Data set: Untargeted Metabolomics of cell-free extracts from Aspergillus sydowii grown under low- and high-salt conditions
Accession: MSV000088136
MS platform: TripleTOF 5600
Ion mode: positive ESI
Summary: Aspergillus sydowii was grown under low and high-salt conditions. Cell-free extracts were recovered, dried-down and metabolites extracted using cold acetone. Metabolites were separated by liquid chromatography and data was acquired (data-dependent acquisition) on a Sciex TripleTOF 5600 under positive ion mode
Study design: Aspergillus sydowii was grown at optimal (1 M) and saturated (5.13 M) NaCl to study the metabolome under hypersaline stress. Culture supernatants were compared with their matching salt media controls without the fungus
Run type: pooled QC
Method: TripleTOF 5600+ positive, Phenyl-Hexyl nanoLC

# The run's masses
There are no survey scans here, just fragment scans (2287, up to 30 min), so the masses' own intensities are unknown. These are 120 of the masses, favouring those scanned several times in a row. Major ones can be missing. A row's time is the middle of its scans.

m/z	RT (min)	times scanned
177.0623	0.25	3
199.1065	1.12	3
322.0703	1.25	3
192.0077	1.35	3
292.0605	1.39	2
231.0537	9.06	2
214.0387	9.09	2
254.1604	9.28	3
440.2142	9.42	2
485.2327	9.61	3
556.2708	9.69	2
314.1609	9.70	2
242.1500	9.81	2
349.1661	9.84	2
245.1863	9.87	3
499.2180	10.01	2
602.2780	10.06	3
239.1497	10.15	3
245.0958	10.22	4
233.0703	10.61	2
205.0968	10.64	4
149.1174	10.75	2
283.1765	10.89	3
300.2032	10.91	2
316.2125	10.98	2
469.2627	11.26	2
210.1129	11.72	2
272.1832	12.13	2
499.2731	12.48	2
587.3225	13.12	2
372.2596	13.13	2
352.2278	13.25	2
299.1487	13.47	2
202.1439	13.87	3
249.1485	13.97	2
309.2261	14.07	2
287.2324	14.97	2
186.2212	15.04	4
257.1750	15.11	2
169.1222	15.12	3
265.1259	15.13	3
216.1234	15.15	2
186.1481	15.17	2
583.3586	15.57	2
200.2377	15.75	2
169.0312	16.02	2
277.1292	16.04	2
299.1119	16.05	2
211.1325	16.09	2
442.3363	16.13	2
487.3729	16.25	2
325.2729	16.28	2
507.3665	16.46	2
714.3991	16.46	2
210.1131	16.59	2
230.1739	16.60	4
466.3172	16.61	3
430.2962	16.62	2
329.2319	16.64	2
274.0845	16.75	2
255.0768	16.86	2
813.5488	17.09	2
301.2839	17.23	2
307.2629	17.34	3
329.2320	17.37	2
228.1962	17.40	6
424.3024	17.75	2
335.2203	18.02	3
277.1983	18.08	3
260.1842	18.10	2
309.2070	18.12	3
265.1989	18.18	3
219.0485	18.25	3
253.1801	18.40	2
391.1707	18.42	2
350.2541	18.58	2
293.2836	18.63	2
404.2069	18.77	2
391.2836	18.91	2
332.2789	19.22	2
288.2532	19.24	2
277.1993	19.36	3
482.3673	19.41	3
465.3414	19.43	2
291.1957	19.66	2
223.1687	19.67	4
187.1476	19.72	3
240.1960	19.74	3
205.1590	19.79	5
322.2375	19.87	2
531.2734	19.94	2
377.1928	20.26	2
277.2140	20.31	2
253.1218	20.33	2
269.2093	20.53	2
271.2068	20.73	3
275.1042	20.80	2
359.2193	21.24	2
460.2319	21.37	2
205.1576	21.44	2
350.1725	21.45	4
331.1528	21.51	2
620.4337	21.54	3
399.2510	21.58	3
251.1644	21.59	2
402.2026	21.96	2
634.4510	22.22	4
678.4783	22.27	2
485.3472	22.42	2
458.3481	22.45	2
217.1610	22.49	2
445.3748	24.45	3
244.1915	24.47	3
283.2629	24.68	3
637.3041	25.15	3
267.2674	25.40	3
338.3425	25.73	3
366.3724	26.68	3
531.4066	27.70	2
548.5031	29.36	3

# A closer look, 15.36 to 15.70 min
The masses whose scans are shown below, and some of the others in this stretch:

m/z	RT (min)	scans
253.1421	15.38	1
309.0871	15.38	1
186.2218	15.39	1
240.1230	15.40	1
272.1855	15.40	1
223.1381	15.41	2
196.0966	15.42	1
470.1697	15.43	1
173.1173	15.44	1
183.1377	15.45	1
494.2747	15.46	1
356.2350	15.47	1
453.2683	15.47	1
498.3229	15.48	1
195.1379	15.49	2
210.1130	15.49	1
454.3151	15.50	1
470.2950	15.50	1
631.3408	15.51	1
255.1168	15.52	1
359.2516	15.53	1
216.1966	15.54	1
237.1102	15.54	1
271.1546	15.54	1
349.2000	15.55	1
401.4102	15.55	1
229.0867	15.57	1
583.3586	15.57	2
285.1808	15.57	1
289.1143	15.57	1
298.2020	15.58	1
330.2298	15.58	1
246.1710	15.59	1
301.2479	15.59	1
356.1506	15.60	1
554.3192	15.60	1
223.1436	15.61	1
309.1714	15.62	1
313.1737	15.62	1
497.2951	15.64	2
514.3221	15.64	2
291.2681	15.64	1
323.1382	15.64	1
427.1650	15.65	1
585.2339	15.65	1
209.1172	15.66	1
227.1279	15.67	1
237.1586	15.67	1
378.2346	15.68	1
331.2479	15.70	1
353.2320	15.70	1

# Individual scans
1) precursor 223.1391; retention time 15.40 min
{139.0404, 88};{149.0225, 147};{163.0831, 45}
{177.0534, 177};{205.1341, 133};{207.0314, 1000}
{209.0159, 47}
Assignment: Reads as siloxane background ion.

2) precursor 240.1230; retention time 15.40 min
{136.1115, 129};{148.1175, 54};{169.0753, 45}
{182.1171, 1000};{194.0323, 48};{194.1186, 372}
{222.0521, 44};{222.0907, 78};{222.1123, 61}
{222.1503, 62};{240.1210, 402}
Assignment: C12H18NO4+; most likely C12H17NO4 as [M+H]+. No structure assigned.
Fragment ions: 136.1115 = C9H14N+ | 182.1171 = C10H16NO2+ (C2H2O2 lost) | 194.1186 = C11H16NO2+ (CH2O2 lost) | 222.1123 = C12H16NO3+ (H2O lost)

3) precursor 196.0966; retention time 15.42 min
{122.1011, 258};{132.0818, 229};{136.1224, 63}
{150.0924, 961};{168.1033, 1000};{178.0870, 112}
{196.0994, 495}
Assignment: C10H14NO3+; most likely C10H13NO3 as [M+H]+. No structure assigned.
Fragment ions: 132.0818 = C9H10N+ (CH2O2 + H2O lost) | 150.0924 = C9H12NO+ (CH2O2 lost) | 168.1033 = C9H14NO2+ (CO lost) | 178.0870 = C10H12NO2+ (H2O lost) | 196.0994 = precursor

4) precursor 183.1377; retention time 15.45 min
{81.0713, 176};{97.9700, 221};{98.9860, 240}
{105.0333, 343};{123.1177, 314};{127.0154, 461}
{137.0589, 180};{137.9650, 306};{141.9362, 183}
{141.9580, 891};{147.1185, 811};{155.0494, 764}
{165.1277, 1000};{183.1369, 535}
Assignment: C11H19O2+; most likely C11H18O2 as [M+H]+. No structure assigned.

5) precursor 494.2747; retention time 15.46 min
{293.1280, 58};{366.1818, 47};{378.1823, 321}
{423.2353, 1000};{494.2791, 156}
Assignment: Formula candidates: C26H40NO8+ 0.23. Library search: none.

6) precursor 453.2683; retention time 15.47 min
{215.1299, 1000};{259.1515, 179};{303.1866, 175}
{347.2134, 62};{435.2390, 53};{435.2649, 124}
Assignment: Composition C21H41O10+; not identified further. This ion alone may not settle the call.
Fragment ions: 215.1299 = C11H19O4+ | 435.2649 = C21H39O9+ (H2O lost)

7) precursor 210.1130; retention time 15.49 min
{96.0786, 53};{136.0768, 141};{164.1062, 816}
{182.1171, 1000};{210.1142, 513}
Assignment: Composition C11H16NO3+; not identified further.
Fragment ions: 136.0768 = C8H10NO+ (C3H6O2 lost) | 164.1062 = C10H14NO+ (CH2O2 lost) | 182.1171 = C10H16NO2+ (CO lost) | 210.1142 = precursor

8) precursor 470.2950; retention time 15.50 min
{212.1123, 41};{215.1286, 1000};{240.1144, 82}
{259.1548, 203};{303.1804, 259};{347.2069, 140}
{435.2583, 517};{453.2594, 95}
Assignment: C21H44NO10+; most likely C21H40O10 as [M+NH4]+. No structure assigned.
Candidates for C21H40O10 [M+NH4]+, with the chance of each: O=C(O)CCCCCCCC(=O)OCCOCCOCCOCCOCCOCCO (in silico), p=0.21 | other, p=0.79
Fragment ions: 212.1123 = C7H18NO6+ | 215.1286 = C11H19O4+ | 435.2583 = C21H39O9+ (H2O + NH3 lost)

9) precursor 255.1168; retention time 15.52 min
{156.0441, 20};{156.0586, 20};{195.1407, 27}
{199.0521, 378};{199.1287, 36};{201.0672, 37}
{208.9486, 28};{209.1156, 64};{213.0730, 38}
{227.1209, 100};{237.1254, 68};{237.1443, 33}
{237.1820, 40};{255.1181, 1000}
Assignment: Composition C12H19N2O2S+; not identified further. A better scan would help confirm this.

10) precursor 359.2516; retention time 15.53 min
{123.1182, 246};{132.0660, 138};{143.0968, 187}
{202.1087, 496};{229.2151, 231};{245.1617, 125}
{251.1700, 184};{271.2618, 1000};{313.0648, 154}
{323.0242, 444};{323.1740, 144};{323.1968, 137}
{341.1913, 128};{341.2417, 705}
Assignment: Precursor loses H2O to 341.2417. Formula candidates: C18H35N2O5+ 0.64. If right, neutral C18H34N2O5, [M+H]+. Assuming C18H35N2O5+: assigned ions: 341.2417 C18H33N2O4+, 271.2618 C17H35O2+, 229.2151 C14H29O2+, 202.1087 C9H16NO4+, 132.0660 C5H10NO3+, 123.1182 C9H15+. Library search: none.

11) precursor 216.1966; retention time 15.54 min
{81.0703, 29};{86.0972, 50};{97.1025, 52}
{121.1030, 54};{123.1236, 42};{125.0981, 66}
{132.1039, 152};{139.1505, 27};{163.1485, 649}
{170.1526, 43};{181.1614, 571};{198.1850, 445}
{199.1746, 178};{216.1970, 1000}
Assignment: C12H26NO2+; most likely C12H25NO2 as [M+H]+. No structure assigned.
Candidates for C12H25NO2 [M+H]+, with the chance of each: 12-hydroxydodecanamide, NC(=O)CCCCCCCCCCCO, p=0.16 | 12-Aminododecanoic acid, NCCCCCCCCCCCC(=O)O, p=0.04 | other, p=0.80
Fragment ions: 81.0703 = C6H9+ | 86.0972 = C5H12N+ | 97.1025 = C7H13+ | 121.1030 = C9H13+ | 132.1039 = C6H14NO2+ (C6H12 lost) | 163.1485 = C12H19+ (2 H2O + NH3 lost) | 198.1850 = C12H24NO+ (H2O lost) | 216.1970 = precursor

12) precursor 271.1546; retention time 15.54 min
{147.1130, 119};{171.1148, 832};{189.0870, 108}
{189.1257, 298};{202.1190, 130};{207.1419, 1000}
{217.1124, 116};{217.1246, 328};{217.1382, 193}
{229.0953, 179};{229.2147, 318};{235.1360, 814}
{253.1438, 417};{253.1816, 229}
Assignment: Precursor loses H2O to 253.1438, 2 H2O to 235.1360, 3 H2O to 217.1246. No confident formula. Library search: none.

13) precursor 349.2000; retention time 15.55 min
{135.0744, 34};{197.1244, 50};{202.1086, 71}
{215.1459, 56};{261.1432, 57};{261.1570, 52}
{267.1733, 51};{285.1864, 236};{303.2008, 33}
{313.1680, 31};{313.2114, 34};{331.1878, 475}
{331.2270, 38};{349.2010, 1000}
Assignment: Best ion formula, uncertain: C20H29O5+.

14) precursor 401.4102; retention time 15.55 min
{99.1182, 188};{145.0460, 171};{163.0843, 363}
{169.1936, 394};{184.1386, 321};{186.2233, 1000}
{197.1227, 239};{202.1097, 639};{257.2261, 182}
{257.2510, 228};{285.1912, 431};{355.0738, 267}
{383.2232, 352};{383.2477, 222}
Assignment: Fragments with one fitting formula: 99.1182 C7H15+. No confident formula. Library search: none.

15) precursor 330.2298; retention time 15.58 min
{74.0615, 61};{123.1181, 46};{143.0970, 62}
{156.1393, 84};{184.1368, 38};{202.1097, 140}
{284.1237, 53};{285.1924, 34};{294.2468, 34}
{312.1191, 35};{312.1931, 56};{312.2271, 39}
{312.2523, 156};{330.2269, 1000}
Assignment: Fragments with one fitting formula: 123.1181 C9H15+, 74.0615 C3H8NO+. No confident formula. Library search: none.

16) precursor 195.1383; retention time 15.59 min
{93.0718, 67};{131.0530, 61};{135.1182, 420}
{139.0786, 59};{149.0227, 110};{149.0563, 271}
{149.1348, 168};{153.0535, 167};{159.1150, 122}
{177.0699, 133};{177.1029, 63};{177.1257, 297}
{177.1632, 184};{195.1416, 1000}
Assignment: Precursor loses C2H4O2 to 135.1182. Fragments with one fitting formula: 135.1182 C10H15+, 93.0718 C7H9+. No confident formula. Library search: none.

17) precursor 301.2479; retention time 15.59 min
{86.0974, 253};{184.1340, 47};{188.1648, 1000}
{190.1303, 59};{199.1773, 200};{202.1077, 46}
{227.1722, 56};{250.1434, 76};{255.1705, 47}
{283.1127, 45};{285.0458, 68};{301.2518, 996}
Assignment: C16H33N2O3+; most likely C16H32N2O3 as [M+H]+. No structure assigned. Likely class: Carboxylic acids and derivatives. A better scan would help confirm this.
Fragment ions: 86.0974 = C5H12N+ | 184.1340 = C10H18NO2+ | 188.1648 = C10H22NO2+ | 301.2518 = precursor

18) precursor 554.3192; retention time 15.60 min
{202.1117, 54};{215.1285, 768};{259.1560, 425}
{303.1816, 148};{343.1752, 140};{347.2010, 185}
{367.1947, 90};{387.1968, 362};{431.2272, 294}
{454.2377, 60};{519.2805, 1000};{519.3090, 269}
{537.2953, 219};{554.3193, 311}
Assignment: Precursor loses NH3 to 537.2953, H2O + NH3 to 519.2805. Formula candidates: C29H45N3NaO6+ 0.15. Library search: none.

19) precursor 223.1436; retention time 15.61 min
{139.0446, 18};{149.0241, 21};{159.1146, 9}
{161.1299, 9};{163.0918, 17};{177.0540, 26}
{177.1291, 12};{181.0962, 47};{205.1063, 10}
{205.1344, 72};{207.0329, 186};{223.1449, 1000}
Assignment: Reads as siloxane background ion.

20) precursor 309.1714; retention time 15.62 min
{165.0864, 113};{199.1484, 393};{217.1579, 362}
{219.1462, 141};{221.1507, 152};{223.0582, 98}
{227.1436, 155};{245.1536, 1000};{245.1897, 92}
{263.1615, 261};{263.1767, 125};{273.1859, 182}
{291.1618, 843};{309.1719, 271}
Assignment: C17H25O5+; most likely C17H24O5 as [M+H]+. No structure assigned. A better scan would help confirm this.
Fragment ions: 199.1484 = C15H19+ | 217.1579 = C15H21O+ (C2H4O4 lost) | 227.1436 = C16H19O+ | 245.1536 = C16H21O2+ (CH2O2 + H2O lost) | 291.1618 = C17H23O4+ (H2O lost) | 309.1719 = precursor

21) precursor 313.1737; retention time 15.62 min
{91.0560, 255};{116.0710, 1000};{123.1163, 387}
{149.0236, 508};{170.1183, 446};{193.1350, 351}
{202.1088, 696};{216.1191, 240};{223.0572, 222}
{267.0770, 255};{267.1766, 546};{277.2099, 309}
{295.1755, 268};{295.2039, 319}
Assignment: Fragments with one fitting formula: 116.0710 C5H10NO2+. No confident formula. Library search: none.

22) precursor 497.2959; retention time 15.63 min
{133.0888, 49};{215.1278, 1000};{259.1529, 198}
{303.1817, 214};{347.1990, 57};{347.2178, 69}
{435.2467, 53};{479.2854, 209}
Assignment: C23H45O11+; most likely C23H44O11 as [M+H]+. No structure assigned.
Candidates for C23H44O11 [M+H]+, with the chance of each: O=C(O)CCCCCCCC(=O)OCCOCCOCCOCCOCCOCCOCCO (in silico), p=0.17 | other, p=0.83
Fragment ions: 215.1278 = C11H19O4+ | 259.1529 = C13H23O5+ | 303.1817 = C15H27O6+ | 479.2854 = C23H43O10+ (H2O lost)

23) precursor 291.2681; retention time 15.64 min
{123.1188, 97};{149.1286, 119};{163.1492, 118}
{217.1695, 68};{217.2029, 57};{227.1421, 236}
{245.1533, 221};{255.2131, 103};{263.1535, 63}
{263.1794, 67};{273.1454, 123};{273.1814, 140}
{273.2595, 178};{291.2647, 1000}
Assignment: Precursor loses H2O to 273.2595. Fragments with one fitting formula: 163.1492 C12H19+, 123.1188 C9H15+. No confident formula. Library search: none.

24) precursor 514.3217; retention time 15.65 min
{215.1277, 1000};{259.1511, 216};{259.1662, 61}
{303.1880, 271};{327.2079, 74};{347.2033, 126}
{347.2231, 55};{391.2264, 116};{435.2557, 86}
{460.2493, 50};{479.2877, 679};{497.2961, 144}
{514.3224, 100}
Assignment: Appears at about the same time as scan 22, and together they fit one molecule, C23H44O11, as [M+H]+ there and [M+NH4]+ here. That would make the ion C23H48NO11+.
Fragment ions: 215.1277 = C11H19O4+ | 259.1511 = C20H19+ | 479.2877 = C23H43O10+ (H2O + NH3 lost) | 497.2961 = C23H45O11+ (NH3 lost) | 514.3224 = precursor

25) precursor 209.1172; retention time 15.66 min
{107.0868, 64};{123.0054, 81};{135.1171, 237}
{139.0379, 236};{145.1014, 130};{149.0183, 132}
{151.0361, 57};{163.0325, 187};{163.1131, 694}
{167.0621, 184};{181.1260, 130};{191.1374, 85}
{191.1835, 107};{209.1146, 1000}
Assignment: Precursor loses CH2O2 to 163.1131, CH2O2 + H2O to 145.1014, C2H2O3 to 135.1171. Formula candidates: C12H17O3+ 0.86. If right, neutral C12H16O3, [M+H]+. Assuming C12H17O3+: peaks explained: 163.1131 C11H15O+, 145.1014 C11H13+, 139.0379 C7H7O3+, 135.1171 C10H15+, 107.0868 C8H11+. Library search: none.

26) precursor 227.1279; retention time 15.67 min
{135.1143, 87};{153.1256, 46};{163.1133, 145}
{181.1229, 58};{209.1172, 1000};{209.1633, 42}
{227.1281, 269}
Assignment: C12H19O4+; most likely C12H18O4 as [M+H]+. No structure assigned. A better scan would help confirm this.
Fragment ions: 163.1133 = C11H15O+ (CH2O2 + H2O lost) | 181.1229 = C11H17O2+ (CH2O2 lost) | 209.1172 = C12H17O3+ (H2O lost) | 227.1281 = precursor

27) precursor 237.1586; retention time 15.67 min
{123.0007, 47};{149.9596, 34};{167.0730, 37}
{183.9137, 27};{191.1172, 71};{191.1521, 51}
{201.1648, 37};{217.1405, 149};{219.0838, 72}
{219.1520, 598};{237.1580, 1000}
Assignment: Best ion formula, uncertain: C13H21N2O2+.
Fragment ions: 191.1172 = C11H15N2O+ (C2H6O lost) | 219.1520 = C13H19N2O+ (H2O lost) | 237.1580 = precursor

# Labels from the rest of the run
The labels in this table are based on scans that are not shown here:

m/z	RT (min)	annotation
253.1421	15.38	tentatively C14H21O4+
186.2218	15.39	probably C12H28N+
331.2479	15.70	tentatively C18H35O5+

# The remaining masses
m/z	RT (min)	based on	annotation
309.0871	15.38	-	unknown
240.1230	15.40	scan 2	probably C12H17NO4 [M+H]+
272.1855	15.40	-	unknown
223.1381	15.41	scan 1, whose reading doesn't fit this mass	unknown
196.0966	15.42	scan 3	probably C10H13NO3 [M+H]+
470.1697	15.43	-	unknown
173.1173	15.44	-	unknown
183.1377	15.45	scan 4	probably C11H18O2 [M+H]+
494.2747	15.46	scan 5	unknown
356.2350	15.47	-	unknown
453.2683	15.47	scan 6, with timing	probably [M+H]+ of the molecule that gives 470.2950 (C21H40O10)
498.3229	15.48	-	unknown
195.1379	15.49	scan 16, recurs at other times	unknown (perhaps background, or a peak's tail)
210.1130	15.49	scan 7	C11H16NO3+
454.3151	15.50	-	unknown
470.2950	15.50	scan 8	probably C21H40O10 [M+NH4]+
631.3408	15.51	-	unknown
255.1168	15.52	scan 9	probably C12H19N2O2S+
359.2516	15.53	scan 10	unknown
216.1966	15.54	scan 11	probably C12H25NO2 [M+H]+
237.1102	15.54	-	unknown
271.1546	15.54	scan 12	unknown
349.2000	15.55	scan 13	tentatively C20H29O5+
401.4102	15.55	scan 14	unknown
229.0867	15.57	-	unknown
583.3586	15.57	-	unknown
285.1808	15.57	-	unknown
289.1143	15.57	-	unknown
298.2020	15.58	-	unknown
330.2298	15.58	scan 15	unknown
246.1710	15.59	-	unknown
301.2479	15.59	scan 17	probably C16H32N2O3 [M+H]+
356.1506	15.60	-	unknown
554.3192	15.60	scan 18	unknown
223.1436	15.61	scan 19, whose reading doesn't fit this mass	unknown
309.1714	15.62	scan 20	probably C17H24O5 [M+H]+
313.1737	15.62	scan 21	unknown
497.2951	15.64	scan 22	probably C23H44O11 [M+H]+, in a PEG-type series, so probably a contaminant
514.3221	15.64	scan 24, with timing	probably [M+NH4]+ of the molecule that gives 497.2951 (C23H44O11), in a PEG-type series, so probably a contaminant
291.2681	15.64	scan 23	unknown
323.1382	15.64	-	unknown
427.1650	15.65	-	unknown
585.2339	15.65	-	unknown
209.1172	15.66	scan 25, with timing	probably [M+H-H2O]+ of the molecule that gives 227.1279 (C12H18O4)
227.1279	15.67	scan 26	probably C12H18O4 [M+H]+
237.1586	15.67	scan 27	tentatively C13H21N2O2+
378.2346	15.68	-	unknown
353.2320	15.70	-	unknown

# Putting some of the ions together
- At 15.50 min, 2 masses probably come from one molecule, C21H40O10: 470.2950 [M+NH4]+ and 453.2683 [M+H]+.
- At 15.64 min, 2 masses probably come from one molecule, C23H44O11, in a PEG-type series, so probably a contaminant: 497.2951 [M+H]+ and 514.3221 [M+NH4]+.
- At 15.67 min, 2 masses probably come from one molecule, C12H18O4: 227.1279 [M+H]+ and 209.1172 [M+H-H2O]+.